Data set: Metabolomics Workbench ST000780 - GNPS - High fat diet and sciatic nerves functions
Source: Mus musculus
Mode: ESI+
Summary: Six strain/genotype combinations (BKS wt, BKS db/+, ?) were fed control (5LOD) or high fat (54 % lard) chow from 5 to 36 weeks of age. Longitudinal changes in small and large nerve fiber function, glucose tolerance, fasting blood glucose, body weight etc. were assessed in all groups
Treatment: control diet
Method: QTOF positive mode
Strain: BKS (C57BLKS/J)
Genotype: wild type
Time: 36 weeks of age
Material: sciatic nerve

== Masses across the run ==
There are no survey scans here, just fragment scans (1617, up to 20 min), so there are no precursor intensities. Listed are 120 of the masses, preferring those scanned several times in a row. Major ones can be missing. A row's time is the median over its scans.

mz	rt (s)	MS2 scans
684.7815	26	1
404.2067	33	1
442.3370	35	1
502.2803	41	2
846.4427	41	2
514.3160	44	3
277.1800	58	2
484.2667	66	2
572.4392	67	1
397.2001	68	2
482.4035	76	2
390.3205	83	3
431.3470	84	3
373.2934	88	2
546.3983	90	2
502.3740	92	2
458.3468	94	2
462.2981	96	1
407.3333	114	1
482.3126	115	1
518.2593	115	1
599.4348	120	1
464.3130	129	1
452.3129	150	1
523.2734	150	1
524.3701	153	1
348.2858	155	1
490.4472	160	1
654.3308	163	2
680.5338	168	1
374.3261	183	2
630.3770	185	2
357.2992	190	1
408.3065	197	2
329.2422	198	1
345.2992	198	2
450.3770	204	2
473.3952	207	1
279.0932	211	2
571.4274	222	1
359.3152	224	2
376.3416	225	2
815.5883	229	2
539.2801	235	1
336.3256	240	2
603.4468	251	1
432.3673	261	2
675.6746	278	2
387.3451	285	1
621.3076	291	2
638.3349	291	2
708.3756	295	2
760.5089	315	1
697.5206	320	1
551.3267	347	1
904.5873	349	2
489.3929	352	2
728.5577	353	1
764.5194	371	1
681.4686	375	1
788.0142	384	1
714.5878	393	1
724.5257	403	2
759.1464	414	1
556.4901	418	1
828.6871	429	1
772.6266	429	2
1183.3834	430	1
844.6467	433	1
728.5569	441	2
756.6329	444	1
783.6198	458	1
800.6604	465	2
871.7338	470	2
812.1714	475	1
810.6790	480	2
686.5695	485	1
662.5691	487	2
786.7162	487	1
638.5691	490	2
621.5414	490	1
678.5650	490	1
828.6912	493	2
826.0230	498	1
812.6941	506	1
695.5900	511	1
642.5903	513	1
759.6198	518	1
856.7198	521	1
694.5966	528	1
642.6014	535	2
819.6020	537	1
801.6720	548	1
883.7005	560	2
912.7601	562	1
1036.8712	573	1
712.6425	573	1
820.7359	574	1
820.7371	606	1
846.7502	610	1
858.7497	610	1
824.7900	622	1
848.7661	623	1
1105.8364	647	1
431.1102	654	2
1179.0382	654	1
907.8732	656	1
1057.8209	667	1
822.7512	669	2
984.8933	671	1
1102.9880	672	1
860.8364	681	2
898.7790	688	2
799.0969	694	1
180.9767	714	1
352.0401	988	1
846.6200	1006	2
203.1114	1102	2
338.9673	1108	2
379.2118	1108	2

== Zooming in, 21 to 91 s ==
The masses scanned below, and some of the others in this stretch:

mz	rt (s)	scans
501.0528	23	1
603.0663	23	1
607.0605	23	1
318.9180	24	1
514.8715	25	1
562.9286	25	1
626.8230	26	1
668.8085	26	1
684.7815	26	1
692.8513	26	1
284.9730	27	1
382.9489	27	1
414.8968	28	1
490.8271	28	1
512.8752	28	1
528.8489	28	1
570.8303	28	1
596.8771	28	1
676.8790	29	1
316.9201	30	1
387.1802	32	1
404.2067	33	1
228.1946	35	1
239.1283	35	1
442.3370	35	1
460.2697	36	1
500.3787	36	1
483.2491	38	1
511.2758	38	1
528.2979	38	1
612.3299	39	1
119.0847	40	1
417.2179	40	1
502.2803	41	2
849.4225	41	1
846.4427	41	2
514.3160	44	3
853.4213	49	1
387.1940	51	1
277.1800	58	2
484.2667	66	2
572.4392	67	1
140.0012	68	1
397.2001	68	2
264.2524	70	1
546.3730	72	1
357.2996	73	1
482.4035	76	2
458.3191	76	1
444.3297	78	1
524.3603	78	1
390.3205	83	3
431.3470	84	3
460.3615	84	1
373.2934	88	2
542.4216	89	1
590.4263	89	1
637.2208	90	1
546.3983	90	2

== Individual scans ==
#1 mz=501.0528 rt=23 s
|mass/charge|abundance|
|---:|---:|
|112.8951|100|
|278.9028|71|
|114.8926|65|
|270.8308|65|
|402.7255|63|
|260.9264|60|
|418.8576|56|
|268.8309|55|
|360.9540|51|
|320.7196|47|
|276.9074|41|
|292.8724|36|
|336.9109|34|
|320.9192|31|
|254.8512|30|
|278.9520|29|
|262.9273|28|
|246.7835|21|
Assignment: Reads as inorganic or metal-containing ion. Estimated probability 0.80.

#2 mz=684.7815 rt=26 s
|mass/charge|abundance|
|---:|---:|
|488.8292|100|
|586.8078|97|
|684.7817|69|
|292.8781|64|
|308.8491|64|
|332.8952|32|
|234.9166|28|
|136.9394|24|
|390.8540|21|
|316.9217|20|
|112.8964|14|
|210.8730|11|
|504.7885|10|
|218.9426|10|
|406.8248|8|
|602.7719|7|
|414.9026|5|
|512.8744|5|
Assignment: Reads as inorganic or metal-containing ion. Estimated probability 0.80.

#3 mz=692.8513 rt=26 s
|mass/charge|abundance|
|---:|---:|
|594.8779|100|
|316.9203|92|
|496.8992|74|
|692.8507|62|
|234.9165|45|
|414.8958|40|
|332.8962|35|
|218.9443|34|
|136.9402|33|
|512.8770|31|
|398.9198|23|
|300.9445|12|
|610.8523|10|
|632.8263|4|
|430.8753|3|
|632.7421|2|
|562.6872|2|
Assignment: Reads as inorganic or metal-containing ion. Estimated probability 0.80.

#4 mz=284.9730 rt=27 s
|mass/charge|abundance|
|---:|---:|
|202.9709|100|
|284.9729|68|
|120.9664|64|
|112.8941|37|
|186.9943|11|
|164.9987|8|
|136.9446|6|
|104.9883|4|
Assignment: Reads as inorganic or metal-containing ion. Estimated probability 0.80.

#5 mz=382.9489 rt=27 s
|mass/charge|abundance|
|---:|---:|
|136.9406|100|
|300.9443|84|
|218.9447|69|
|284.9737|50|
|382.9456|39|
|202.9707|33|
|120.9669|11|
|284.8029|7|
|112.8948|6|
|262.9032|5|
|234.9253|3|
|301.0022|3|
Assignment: Reads as inorganic or metal-containing ion. Estimated probability 0.80.

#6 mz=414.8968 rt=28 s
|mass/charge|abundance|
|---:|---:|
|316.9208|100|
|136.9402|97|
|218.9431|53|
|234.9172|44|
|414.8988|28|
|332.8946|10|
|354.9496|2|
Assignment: Reads as inorganic or metal-containing ion. Estimated probability 0.80.

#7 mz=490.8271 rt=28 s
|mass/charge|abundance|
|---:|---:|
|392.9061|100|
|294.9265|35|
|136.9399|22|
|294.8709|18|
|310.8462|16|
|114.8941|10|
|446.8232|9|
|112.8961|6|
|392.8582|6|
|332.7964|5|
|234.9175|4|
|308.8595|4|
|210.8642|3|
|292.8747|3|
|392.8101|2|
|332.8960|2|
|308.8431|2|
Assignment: Reads as inorganic or metal-containing ion. Estimated probability 0.80.

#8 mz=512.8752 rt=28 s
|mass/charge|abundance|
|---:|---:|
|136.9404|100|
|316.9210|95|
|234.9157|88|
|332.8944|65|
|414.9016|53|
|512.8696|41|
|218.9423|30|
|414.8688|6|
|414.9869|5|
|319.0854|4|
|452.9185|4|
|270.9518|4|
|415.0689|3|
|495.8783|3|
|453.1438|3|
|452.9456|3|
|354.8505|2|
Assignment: Reads as inorganic or metal-containing ion. Estimated probability 0.80.

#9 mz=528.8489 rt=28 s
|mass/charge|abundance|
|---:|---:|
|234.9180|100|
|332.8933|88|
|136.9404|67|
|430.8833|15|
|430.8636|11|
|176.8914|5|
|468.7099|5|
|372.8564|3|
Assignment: Reads as inorganic or metal-containing ion. Estimated probability 0.80.

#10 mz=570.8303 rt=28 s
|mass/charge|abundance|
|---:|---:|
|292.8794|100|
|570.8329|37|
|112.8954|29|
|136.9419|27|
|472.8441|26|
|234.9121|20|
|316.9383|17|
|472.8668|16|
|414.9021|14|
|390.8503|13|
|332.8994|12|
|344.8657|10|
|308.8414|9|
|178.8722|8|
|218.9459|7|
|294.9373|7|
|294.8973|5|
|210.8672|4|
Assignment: Reads as inorganic or metal-containing ion. A better scan would help confirm this. Estimated probability 0.73.

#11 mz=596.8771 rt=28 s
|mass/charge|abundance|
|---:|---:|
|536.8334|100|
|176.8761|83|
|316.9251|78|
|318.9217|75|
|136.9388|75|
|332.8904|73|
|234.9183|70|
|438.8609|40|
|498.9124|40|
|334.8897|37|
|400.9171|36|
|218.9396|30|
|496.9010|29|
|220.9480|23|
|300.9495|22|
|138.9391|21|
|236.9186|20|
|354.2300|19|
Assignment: Reads as inorganic or metal-containing ion. A better scan would help confirm this. Estimated probability 0.77.

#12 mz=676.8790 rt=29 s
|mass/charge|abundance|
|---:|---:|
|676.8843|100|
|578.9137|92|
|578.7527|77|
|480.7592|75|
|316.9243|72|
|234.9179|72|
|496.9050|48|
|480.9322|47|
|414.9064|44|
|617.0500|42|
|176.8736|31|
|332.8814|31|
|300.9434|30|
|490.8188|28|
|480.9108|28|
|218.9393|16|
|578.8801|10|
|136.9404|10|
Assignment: Reads as inorganic or metal-containing ion. A better scan would help confirm this. Estimated probability 0.74.

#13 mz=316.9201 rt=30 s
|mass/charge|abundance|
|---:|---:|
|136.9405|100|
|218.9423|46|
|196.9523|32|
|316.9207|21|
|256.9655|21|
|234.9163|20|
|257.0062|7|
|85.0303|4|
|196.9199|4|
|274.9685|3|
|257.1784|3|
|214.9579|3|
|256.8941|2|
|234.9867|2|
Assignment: Probably not a sample metabolite as such: salt cluster ion, C4H9O8PNaK2+. Estimated probability 0.97.

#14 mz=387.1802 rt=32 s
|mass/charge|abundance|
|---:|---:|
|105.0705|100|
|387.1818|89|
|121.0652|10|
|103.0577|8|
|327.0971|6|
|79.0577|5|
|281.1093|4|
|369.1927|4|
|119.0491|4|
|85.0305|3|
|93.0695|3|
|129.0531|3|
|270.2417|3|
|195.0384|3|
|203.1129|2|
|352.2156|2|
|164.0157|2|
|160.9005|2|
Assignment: [M+H]+ of C22H26O6; best candidate, uncertain: Cc1ccc(C2OC3COC(c4ccc(C)cc4)OC3C(C(O)CO)O2)cc1. A better scan would help confirm this. Estimated probability 0.56.
Candidates for C22H26O6 [M+H]+, with the chance of each: Cc1ccc(C2OC3COC(c4ccc(C)cc4)OC3C(C(O)CO)O2)cc1 0.56; Cc1ccccc1C1OC2COC(c3ccccc3C)OC2C(C(O)CO)O1 0.03; other 0.41
Assigned peaks: 105.0705 = C8H9+; 121.0652 = C8H9O+; 387.1818 = precursor

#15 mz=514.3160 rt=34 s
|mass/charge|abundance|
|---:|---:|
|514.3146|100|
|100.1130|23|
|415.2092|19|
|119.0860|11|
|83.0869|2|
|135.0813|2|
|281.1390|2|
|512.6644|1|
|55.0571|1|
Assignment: Small ions: 135.0813 C9H11O+, 119.0860 C9H11+, 100.1130 C6H14N+. Formula candidates: C30H44NO6+ 0.25.

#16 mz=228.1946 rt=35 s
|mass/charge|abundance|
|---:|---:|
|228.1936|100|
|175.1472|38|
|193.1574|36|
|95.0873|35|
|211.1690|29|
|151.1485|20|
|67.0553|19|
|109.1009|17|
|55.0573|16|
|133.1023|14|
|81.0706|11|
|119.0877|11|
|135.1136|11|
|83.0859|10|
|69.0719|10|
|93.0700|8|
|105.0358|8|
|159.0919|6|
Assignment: Losses from the precursor: NH3 to 211.1690. Small ions: 151.1485 C11H19+, 109.1009 C8H13+, 83.0859 C6H11+, 81.0706 C6H9+.

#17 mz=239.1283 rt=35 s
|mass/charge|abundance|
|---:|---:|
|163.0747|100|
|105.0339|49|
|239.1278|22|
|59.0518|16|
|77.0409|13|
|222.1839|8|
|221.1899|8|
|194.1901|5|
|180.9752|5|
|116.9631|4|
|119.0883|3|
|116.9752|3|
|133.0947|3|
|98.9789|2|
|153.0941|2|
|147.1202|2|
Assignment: Likely formula C13H18O4 ([M+H]+, ion C13H19O4+). Estimated probability 0.86. Likely class: Benzene and substituted derivatives. A better scan would help confirm this.
Candidates for C13H18O4 [M+H]+, with the chance of each: 1-(2-hydroxypropoxy)propan-2-yl benzoate, CC(O)COCC(C)OC(=O)c1ccccc1 0.14; 1-(1-hydroxypropan-2-yloxy)propan-2-yl benzoate, CC(CO)OCC(C)OC(=O)c1ccccc1 0.04; other 0.82
Assigned peaks: 105.0339 = C7H5O+; 163.0747 = C10H11O2+; 239.1278 = precursor

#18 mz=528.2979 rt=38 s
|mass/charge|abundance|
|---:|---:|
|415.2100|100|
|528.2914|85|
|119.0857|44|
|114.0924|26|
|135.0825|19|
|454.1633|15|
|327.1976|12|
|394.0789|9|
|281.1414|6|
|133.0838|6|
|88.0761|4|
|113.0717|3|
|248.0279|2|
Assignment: Small ions: 119.0857 C9H11+, 114.0924 C6H12NO+.

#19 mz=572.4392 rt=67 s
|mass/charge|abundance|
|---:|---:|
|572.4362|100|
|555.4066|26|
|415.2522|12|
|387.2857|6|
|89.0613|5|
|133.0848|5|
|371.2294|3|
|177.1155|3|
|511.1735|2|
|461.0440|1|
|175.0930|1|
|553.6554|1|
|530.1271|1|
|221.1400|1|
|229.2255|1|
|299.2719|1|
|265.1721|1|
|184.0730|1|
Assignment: Best ion formula, uncertain: C28H62NO10+. A better scan would help confirm this.

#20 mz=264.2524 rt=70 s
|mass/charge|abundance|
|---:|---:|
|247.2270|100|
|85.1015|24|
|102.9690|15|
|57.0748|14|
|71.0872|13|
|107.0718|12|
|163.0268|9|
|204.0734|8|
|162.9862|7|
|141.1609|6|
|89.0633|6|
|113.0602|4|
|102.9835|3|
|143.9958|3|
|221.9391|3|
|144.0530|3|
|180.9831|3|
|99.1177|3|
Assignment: Best ion formula, uncertain: C14H34NO3+. This ion alone may not settle the call. Estimated probability 0.55.
Assigned peaks: 85.1015 = C6H13+; 247.2270 = C14H31O3+

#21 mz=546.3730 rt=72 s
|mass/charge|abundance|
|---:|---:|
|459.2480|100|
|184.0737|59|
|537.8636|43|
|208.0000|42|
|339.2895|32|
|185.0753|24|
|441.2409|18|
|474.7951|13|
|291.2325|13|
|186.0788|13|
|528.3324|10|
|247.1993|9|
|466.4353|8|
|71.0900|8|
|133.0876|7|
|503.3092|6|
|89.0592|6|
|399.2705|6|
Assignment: Small ions: 89.0592 C4H9O2+.

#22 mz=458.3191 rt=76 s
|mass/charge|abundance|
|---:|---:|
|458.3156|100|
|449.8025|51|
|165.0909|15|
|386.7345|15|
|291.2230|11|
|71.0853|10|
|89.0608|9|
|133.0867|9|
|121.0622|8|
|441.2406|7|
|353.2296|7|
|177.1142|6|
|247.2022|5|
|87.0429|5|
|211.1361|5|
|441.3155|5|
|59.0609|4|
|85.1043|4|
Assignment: Small ions: 133.0867 C6H13O3+, 89.0608 C4H9O2+, 71.0853 C5H11+, 59.0609 C2H7N2+. Commonly read as 133.0867 (polyethylene glycol unit), 89.0608 (polyethylene glycol unit), though other structures fit.

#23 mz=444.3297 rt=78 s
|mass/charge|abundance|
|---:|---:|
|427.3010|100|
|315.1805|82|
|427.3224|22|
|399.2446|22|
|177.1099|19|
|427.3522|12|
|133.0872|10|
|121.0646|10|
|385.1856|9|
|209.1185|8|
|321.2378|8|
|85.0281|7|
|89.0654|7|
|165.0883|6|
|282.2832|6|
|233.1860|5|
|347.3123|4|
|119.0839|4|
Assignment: Ion formula C24H46NO6+; adduct and structure open. A better scan would help confirm this.

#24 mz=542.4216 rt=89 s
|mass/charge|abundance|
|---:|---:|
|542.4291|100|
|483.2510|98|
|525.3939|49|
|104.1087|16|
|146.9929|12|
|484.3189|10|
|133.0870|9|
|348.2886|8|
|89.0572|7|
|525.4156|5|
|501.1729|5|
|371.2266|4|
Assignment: Best ion formula, uncertain: C27H60NO9+. A better scan would help confirm this.

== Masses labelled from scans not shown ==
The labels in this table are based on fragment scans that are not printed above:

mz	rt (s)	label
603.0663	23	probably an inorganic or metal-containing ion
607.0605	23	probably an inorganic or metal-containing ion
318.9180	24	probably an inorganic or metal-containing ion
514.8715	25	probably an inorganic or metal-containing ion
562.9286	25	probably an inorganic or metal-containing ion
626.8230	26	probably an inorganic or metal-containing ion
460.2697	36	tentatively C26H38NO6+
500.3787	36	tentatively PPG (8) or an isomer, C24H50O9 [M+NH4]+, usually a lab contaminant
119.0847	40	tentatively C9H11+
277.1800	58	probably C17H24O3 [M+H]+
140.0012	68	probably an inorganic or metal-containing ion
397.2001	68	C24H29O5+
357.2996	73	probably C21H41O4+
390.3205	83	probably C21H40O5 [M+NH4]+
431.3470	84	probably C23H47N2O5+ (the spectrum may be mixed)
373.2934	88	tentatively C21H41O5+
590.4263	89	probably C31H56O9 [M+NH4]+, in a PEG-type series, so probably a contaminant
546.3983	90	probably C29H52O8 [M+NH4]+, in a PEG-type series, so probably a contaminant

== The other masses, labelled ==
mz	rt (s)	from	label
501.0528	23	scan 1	probably an inorganic or metal-containing ion
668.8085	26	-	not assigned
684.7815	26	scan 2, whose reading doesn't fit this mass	not assigned
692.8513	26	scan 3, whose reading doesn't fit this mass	not assigned
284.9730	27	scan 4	probably an inorganic or metal-containing ion
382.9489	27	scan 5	probably an inorganic or metal-containing ion
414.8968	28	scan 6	probably an inorganic or metal-containing ion
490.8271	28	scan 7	probably an inorganic or metal-containing ion
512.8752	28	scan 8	probably an inorganic or metal-containing ion
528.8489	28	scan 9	probably an inorganic or metal-containing ion
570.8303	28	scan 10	probably an inorganic or metal-containing ion
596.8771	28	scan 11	probably an inorganic or metal-containing ion
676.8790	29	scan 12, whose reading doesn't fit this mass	not assigned
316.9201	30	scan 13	probably a salt cluster ion
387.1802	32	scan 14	tentatively Cc1ccc(C2OC3COC(c4ccc(C)cc4)OC3C(C(O)CO)O2)cc1, C22H26O6 [M+H]+
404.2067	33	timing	probably [M+NH4]+ of the molecule that gives 387.1802 (C22H26O6)
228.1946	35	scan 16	not assigned
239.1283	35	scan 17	probably C13H18O4 [M+H]+
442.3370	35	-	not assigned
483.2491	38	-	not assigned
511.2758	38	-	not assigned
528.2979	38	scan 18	not assigned
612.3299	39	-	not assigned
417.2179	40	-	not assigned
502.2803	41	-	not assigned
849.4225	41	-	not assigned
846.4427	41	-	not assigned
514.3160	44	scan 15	not assigned
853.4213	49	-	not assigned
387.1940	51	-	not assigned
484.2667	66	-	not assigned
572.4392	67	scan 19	tentatively C28H62NO10+
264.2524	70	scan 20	tentatively C14H34NO3+
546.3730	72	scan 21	not assigned
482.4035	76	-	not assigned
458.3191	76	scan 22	not assigned
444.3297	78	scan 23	probably C24H46NO6+
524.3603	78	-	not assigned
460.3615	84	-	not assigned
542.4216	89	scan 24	tentatively C27H60NO9+
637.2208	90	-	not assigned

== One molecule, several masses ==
- At 32 s, 2 masses probably come from one molecule, tentatively Cc1ccc(C2OC3COC(c4ccc(C)cc4)OC3C(C(O)CO)O2)cc1 (C22H26O6): 387.1802 [M+H]+ and 404.2067 [M+NH4]+.